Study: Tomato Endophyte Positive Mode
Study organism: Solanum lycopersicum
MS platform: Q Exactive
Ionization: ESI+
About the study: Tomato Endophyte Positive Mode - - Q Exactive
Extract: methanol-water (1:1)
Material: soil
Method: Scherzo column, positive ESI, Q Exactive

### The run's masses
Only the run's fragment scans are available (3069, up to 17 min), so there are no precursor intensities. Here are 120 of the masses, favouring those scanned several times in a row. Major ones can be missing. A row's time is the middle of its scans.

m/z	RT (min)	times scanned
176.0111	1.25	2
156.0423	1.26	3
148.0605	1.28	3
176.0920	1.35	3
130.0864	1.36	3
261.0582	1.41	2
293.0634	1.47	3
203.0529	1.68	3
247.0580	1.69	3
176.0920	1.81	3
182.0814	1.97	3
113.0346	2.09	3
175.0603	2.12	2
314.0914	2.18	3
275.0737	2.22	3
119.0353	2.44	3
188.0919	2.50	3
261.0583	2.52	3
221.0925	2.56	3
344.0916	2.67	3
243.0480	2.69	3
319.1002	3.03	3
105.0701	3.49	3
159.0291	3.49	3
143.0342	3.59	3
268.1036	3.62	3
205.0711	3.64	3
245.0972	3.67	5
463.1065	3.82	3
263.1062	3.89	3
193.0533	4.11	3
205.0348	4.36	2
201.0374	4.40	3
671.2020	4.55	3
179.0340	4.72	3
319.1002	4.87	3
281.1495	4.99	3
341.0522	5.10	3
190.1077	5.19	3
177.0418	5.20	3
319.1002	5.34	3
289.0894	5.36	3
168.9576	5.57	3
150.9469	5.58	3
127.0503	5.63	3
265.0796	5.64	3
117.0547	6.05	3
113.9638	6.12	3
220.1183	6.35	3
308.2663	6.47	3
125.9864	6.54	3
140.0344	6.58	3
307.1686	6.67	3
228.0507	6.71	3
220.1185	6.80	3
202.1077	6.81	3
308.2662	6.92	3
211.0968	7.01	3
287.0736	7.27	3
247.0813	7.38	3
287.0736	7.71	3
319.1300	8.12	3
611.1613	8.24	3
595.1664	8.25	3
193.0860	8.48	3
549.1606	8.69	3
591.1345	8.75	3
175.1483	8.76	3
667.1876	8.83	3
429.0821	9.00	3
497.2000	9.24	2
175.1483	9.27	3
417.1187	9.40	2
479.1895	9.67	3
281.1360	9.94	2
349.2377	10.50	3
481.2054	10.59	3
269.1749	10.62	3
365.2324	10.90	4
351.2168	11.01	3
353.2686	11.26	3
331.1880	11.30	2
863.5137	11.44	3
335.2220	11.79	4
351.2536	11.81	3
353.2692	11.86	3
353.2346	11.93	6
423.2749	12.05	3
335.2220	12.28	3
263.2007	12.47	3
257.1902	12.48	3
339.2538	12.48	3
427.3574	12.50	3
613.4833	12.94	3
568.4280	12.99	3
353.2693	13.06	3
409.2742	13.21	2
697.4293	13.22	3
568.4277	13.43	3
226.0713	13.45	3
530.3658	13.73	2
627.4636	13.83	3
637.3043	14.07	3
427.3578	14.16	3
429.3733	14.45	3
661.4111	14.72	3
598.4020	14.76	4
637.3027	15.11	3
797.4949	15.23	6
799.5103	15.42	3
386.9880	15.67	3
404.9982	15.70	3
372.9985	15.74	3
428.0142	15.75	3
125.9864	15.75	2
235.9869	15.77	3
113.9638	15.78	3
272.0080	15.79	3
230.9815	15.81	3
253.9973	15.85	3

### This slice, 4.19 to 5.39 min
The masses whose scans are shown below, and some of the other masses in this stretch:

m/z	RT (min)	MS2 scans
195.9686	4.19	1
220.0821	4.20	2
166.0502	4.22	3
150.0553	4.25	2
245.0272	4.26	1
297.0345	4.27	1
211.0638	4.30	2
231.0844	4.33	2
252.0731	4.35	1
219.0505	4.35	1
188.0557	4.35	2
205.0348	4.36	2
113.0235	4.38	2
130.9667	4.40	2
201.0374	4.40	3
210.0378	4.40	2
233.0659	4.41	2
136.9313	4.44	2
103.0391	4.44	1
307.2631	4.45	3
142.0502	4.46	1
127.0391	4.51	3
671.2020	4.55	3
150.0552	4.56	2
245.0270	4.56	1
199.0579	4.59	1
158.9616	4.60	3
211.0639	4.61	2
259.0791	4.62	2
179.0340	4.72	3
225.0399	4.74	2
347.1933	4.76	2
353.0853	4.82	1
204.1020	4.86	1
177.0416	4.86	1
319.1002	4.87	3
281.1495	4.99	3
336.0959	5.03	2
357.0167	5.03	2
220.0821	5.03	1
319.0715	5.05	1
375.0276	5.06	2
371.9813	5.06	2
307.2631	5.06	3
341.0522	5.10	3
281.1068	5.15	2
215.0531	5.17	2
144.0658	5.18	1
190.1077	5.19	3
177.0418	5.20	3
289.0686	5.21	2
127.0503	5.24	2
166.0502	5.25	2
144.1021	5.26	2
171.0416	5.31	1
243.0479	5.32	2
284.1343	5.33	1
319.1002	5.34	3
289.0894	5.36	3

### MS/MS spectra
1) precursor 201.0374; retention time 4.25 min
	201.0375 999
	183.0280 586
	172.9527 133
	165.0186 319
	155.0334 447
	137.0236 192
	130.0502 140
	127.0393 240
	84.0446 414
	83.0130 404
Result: Precursor loses H2O to 183.0280. Tentative composition C6H10NaO6+. A better scan would help confirm this.

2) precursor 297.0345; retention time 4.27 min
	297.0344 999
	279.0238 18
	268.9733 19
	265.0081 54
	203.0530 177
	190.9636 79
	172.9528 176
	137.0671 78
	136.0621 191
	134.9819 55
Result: Precursor loses CH4O to 265.0081, C6H10O5 to 134.9819. Formula: undetermined. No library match.

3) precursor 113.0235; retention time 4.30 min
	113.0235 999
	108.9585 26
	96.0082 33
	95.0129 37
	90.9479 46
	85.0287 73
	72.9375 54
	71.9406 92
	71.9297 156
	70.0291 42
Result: Precursor loses H2O to 95.0129, CO to 85.0287. Fragment formulas: 95.0129 C5H3O2+, 85.0287 C4H5O2+. C5H5O3+; most likely C5H4O3 as [M+H]+. No structure assigned.

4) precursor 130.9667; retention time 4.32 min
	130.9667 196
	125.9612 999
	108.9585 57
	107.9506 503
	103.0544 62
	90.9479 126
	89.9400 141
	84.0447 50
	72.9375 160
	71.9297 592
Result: Reads as inorganic or metal-containing ion. Confidence 0.80.

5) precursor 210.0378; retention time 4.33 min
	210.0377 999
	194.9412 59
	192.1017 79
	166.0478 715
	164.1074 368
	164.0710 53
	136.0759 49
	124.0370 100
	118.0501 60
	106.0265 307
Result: Precursor loses CO2 to 166.0478, C3H2O3 to 124.0370. Assigned product ions: 166.0478 C6H9NNaO3+, 124.0370 C4H7NNaO2+, 106.0265 C4H5NNaO+. C7H9NNaO5+; most likely C7H9NO5 as [M+Na]+. No structure assigned. Confidence 0.88.
Structure candidates for C7H9NO5 [M+Na]+, most likely first: 0.10 Macpca, O=C(O)CC(=O)NC1(C(=O)O)CC1; 0.90 something else

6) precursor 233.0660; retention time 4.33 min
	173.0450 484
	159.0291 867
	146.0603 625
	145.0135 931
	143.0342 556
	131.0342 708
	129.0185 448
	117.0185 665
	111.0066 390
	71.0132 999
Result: Precursor loses C2H4O2 to 173.0450, C6H10O5 to 71.0132. Assigned product ions: 159.0291 C6H7O5+, 145.0135 C5H5O5+, 131.0342 C5H7O4+, 71.0132 C3H3O2+. C9H13O7+; most likely C9H12O7 as [M+H]+. No structure assigned. Confidence 0.80.

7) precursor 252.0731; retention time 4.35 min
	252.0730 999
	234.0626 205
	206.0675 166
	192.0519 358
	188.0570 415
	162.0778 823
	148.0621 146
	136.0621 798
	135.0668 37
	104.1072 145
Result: Precursor loses H2O to 234.0626, CH2O2 to 206.0675, C2H4O2 to 192.0519, CH2O2 + H2O to 188.0570. Assigned ions: 234.0626 C9H8N5O3+, 206.0675 C8H8N5O2+, 192.0519 C7H6N5O2+, 188.0570 C8H6N5O+, 162.0778 C7H8N5+, 136.0621 C5H6N5+. [M+H]+ of C9H9N5O4; best candidate, uncertain: 2-(9H-purin-6-ylamino)butanedioic acid, O=C(O)CC(Nc1ncnc2[nH]cnc12)C(=O)O. Confidence 0.60.
Structure candidates for C9H9N5O4 [M+H]+, most likely first: 0.60 2-(9H-purin-6-ylamino)butanedioic acid, O=C(O)CC(Nc1ncnc2[nH]cnc12)C(=O)O; 0.40 something else

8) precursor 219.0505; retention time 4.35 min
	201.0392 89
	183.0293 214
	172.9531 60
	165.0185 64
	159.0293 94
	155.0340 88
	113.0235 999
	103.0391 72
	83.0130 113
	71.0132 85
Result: Fragments: 201.0392 C8H9O6+, 183.0293 C8H7O5+, 159.0293 C6H7O5+, 155.0340 C7H7O4+, 113.0235 C5H5O3+, 83.0130 C4H3O2+. The ion is C8H11O7+. Confidence 0.93.

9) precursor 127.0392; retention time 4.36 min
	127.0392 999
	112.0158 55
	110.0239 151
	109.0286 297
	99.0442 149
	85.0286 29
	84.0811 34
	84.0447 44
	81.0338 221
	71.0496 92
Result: Precursor loses H2O to 109.0286, CO to 99.0442, CH2O2 to 81.0338. Small ions: 109.0286 C6H5O2+, 99.0442 C5H7O2+, 85.0286 C4H5O2+, 81.0338 C5H5O+, 71.0496 C4H7O+. Formula: undetermined. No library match.

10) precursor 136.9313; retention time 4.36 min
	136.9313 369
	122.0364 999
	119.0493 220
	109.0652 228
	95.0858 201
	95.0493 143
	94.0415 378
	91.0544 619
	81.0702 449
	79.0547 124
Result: Formula: undetermined. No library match.

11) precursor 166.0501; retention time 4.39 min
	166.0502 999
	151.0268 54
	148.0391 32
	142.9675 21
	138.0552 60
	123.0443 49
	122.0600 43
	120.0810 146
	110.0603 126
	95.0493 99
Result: Precursor loses H2O to 148.0391, CO to 138.0552, HNCO to 123.0443, CO2 to 122.0600. C8H8NO3+; most likely C8H7NO3 as [M+H]+. No structure assigned. Confidence 0.87.
Structure candidates for C8H7NO3 [M+H]+, most likely first: 0.45 Coixol, COc1ccc2nc(O)oc2c1; 0.11 5-methoxy-3H-1,3-benzoxazol-2-one, COc1ccc2oc(=O)[nH]c2c1; 0.44 something else

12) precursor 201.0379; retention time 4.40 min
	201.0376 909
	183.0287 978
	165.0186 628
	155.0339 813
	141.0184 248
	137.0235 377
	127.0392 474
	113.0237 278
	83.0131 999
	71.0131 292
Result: Precursor loses H2O to 183.0287. The ion is C6H10NaO6+. A better scan would help confirm this.

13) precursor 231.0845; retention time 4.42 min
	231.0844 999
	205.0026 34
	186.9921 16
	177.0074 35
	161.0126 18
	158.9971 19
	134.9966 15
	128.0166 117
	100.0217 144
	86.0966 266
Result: Formula: undetermined. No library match.

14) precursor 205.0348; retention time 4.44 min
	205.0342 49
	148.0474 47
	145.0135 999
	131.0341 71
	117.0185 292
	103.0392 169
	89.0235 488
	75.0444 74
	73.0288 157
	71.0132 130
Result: Precursor loses C2H4O2 to 145.0135. Assigned ions: 145.0135 C5H5O5+, 89.0235 C3H5O3+. Tentative composition C7H9O7+. Confidence 0.81.

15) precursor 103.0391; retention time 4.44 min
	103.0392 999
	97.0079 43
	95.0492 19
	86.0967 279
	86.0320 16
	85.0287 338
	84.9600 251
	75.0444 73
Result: Precursor loses H2O to 85.0287, CO to 75.0444. Small ions: 85.0287 C4H5O2+, 75.0444 C3H7O2+. Formula: undetermined. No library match.

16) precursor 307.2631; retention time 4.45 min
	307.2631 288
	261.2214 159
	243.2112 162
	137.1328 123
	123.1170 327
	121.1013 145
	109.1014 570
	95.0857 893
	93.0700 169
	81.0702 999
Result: Precursor loses C2H6O to 261.2214. Assigned product ions: 95.0857 C7H11+, 81.0702 C6H9+. C20H35O2+; most likely C20H34O2 as [M+H]+. No structure assigned. Confidence 0.97.

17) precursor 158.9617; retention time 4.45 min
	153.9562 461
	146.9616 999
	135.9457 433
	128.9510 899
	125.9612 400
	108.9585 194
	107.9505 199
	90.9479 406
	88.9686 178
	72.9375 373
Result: Reads as salt cluster ion. Confidence 0.80.

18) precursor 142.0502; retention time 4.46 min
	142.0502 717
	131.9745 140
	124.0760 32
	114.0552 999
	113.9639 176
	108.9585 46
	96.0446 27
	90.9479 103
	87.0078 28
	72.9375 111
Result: Precursor loses CO to 114.0552. Tentative composition C6H8NO3+. Confidence 0.66.

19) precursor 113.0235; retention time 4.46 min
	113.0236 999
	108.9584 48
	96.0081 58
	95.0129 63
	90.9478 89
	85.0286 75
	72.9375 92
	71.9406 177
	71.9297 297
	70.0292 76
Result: Precursor loses H2O to 95.0129, CO to 85.0286. Fragment formulas: 95.0129 C5H3O2+, 85.0286 C4H5O2+. C5H5O3+; most likely C5H4O3 as [M+H]+. No structure assigned.

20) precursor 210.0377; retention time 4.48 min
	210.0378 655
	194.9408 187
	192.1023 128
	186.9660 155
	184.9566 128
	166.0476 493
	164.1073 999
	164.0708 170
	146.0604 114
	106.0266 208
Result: Precursor loses CO2 to 166.0476. Fragments: 166.0476 C6H9NNaO3+, 106.0266 C4H5NNaO+. C7H9NNaO5+; most likely C7H9NO5 as [M+Na]+. No structure assigned.

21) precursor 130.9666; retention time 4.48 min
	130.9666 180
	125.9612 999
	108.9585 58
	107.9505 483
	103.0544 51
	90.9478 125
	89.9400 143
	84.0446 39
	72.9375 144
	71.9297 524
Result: Reads as inorganic or metal-containing ion. Confidence 0.80.

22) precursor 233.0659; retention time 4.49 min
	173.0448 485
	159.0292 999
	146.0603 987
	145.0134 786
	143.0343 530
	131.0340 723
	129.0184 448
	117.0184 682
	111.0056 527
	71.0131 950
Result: Precursor loses C2H4O2 to 173.0448, C6H10O5 to 71.0131. Small ions: 71.0131 C3H3O2+. Formula: undetermined. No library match.

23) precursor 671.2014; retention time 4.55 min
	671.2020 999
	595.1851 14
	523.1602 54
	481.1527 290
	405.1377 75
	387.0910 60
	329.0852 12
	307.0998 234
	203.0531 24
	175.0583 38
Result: Assigned product ions: 481.1527 C17H30NaO14+, 405.1377 C15H26NaO11+, 387.0910 C14H20NaO11+, 307.0998 C10H20NaO9+, 203.0531 C6H12NaO6+, 175.0583 C5H12NaO5+. C24H40NaO20+; most likely C24H40O20 as [M+Na]+. No structure assigned. Confidence 0.97.

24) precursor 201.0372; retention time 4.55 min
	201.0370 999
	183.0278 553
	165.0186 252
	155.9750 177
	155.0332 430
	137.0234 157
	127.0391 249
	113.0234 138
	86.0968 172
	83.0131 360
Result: Precursor loses H2O to 183.0278. Formula: undetermined. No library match.

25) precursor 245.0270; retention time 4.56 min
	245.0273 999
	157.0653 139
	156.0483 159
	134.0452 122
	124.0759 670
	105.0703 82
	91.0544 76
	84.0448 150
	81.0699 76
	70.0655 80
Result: Small ions: 91.0544 C7H7+. Formula: undetermined. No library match.

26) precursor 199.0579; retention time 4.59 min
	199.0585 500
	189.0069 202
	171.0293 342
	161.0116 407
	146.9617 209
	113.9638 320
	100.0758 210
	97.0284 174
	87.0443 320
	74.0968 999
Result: Small ions: 87.0443 C4H7O2+. Formula: undetermined. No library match.

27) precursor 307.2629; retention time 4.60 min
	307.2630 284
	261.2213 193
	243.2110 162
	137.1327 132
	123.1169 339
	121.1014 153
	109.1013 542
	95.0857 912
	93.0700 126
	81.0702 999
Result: Precursor loses C2H6O to 261.2213. Peaks explained: 109.1013 C8H13+, 95.0857 C7H11+, 81.0702 C6H9+. C20H35O2+; most likely C20H34O2 as [M+H]+. No structure assigned. Confidence 0.97. Class: Fatty Acyls.

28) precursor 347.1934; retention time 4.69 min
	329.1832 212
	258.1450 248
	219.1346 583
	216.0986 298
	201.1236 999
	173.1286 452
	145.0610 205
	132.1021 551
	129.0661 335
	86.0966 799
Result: Fragments: 201.1236 C9H17N2O3+, 86.0966 C5H12N+. C14H27N4O6+; most likely C14H26N4O6 as [M+H]+. No structure assigned. Confidence 0.97.

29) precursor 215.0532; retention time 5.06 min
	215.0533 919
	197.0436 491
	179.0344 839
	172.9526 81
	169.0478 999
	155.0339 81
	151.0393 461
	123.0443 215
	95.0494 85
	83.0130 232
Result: Precursor loses H2O to 197.0436, CH2O2 to 169.0478. Assigned ions: 169.0478 C6H10NaO4+, 123.0443 C7H7O2+, 83.0130 C4H3O2+. Tentative composition C7H12NaO6+.

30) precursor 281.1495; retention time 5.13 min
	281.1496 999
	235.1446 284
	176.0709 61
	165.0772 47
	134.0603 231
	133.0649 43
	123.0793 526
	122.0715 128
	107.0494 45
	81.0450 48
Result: Precursor loses CH2O2 to 235.1446. The ion is C14H21N2O4+. A better scan would help confirm this.

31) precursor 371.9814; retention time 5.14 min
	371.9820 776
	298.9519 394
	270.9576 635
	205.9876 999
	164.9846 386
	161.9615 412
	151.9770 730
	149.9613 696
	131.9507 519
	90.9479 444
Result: Reads as inorganic or metal-containing ion. Confidence 0.80.

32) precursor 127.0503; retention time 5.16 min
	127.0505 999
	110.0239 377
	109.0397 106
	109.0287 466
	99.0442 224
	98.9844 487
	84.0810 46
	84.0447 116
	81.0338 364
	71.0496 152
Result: Precursor loses NH3 to 110.0239, H2O to 109.0397, HNCO to 84.0447. Fragment formulas: 110.0239 C5H4NO2+, 109.0397 C5H5N2O+, 84.0447 C4H6NO+, 71.0496 C4H7O+. The ion is C5H7N2O2+.

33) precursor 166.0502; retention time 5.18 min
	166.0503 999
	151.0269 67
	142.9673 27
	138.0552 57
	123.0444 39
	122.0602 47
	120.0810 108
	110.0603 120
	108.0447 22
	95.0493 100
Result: Precursor loses CO to 138.0552, HNCO to 123.0444, CO2 to 122.0602. Fragment formulas: 138.0552 C7H8NO2+, 122.0602 C7H8NO+, 110.0603 C6H8NO+, 95.0493 C6H7O+. C8H8NO3+; most likely C8H7NO3 as [M+H]+. No structure assigned. Confidence 0.88.
Structure candidates for C8H7NO3 [M+H]+, most likely first: 0.46 Coixol, COc1ccc2nc(O)oc2c1; 0.11 5-methoxy-3H-1,3-benzoxazol-2-one, COc1ccc2oc(=O)[nH]c2c1; 0.43 something else

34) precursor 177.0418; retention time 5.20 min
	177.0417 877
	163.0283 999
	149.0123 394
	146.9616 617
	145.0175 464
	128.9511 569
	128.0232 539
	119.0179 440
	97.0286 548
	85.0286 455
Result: Small ions: 97.0286 C5H5O2+, 85.0286 C4H5O2+. Formula: undetermined. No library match.

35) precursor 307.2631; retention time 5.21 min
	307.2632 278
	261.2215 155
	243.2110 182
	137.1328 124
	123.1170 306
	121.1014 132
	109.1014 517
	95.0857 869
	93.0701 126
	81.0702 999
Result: Precursor loses C2H6O to 261.2215. Peaks explained: 109.1014 C8H13+, 95.0857 C7H11+, 81.0702 C6H9+. C20H35O2+; most likely C20H34O2 as [M+H]+. No structure assigned. Confidence 0.97. Class: Fatty Acyls.

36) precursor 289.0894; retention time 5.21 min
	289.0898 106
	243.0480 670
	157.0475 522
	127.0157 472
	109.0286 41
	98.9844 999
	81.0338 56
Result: Precursor loses C2H6O to 243.0480, C5H8O4 to 157.0475. Assigned product ions: 243.0480 C8H12NaO7+, 157.0475 C5H10NaO4+, 81.0338 C5H5O+. C10H18NaO8+; most likely C10H18O8 as [M+Na]+. No structure assigned. Confidence 0.73.

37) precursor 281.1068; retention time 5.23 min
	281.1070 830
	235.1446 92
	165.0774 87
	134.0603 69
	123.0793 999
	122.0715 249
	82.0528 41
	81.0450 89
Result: Fragment formulas: 165.0774 C7H9N4O+, 134.0603 C8H8NO+, 122.0715 C6H8N3+, 81.0450 C4H5N2+. [M+H]+ of C12H16N4O2S; best candidate, uncertain: Cc1ncc(Cn2c(C)c(CCO)sc2=O)c(N)n1. Confidence 0.66.
Structure candidates for C12H16N4O2S [M+H]+, most likely first: 0.66 Cc1ncc(Cn2c(C)c(CCO)sc2=O)c(N)n1; 0.34 something else

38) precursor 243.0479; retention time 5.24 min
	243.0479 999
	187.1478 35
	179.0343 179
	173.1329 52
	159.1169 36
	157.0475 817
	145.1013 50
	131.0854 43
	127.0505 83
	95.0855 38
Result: Precursor loses C3H2O3 to 157.0475. Small ions: 127.0505 C5H7N2O2+. Formula: undetermined. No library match.

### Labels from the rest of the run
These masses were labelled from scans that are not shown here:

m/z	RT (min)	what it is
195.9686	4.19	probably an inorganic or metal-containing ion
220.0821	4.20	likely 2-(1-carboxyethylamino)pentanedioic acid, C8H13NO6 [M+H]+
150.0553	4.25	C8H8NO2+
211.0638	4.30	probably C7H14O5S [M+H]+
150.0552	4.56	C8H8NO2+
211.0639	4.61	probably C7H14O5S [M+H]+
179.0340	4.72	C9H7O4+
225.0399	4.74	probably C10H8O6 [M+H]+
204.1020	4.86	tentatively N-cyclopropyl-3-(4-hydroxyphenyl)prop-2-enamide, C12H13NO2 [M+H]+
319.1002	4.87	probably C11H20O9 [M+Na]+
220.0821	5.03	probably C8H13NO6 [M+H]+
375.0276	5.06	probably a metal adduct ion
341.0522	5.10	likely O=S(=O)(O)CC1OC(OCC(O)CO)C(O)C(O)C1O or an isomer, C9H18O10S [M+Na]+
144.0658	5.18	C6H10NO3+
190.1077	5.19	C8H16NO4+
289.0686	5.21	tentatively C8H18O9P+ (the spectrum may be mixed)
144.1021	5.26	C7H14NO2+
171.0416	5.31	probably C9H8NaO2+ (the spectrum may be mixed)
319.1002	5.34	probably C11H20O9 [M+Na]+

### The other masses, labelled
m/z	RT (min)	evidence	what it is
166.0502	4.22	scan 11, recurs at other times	probably C8H7NO3 [M+H]+ (perhaps background, or a peak's tail)
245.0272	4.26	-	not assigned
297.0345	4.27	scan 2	not assigned
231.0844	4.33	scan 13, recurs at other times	not assigned (perhaps background, or a peak's tail)
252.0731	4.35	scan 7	tentatively 2-(9H-purin-6-ylamino)butanedioic acid, C9H9N5O4 [M+H]+
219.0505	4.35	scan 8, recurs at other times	C8H11O7+ (perhaps background, or a peak's tail)
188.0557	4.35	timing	probably [M+H]+ of the molecule that gives 210.0378 (C7H9NO5)
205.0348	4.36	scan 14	tentatively C7H9O7+
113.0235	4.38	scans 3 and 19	probably C5H4O3 [M+H]+
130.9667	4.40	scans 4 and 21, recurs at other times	probably an inorganic or metal-containing ion (perhaps background, or a peak's tail)
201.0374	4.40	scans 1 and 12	tentatively C6H10NaO6+
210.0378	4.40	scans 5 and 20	probably C7H9NO5 [M+Na]+
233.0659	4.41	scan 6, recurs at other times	probably C9H12O7 [M+H]+ (perhaps background, or a peak's tail)
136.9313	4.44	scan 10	not assigned
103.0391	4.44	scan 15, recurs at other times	not assigned (perhaps background, or a peak's tail)
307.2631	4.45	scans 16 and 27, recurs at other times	probably C20H34O2 [M+H]+ (perhaps background, or a peak's tail)
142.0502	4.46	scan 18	tentatively C6H8NO3+
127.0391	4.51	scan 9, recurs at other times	not assigned (perhaps background, or a peak's tail)
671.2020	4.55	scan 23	probably C24H40O20 [M+Na]+
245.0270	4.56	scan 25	not assigned
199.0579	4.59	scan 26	not assigned
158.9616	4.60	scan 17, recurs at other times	probably a salt cluster ion (perhaps background, or a peak's tail)
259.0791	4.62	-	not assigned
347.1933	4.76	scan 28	probably C14H26N4O6 [M+H]+
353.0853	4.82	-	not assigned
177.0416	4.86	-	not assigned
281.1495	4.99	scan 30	probably C14H21N2O4+
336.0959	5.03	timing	probably [M+NH4]+ of the molecule that gives 341.0522 (likely O=S(=O)(O)CC1OC(OCC(O)CO)C(O)C(O)C1O or an isomer)
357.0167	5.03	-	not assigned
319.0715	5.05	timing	probably [M+H]+ of the molecule that gives 341.0522 (likely O=S(=O)(O)CC1OC(OCC(O)CO)C(O)C(O)C1O or an isomer)
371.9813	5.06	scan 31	probably an inorganic or metal-containing ion
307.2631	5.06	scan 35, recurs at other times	probably C20H34O2 [M+H]+ (perhaps background, or a peak's tail)
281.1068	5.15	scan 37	tentatively Cc1ncc(Cn2c(C)c(CCO)sc2=O)c(N)n1, C12H16N4O2S [M+H]+
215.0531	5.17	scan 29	tentatively C7H12NaO6+
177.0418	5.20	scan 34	not assigned
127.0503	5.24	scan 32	probably C5H7N2O2+
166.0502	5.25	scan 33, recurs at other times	probably C8H7NO3 [M+H]+ (perhaps background, or a peak's tail)
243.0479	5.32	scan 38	not assigned
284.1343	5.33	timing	probably [M+NH4]+ of the molecule that gives 289.0894 (C10H18O8)
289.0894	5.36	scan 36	probably C10H18O8 [M+Na]+

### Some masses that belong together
- At 4.40 min, 2 masses probably come from one molecule, C7H9NO5: 210.0378 [M+Na]+ and 188.0557 [M+H]+.
- At 5.10 min, 3 masses probably come from one molecule, likely O=S(=O)(O)CC1OC(OCC(O)CO)C(O)C(O)C1O or an isomer (C9H18O10S): 341.0522 [M+Na]+, 319.0715 [M+H]+ and 336.0959 [M+NH4]+.
- At 5.36 min, 2 masses probably come from one molecule, C10H18O8: 289.0894 [M+Na]+ and 284.1343 [M+NH4]+.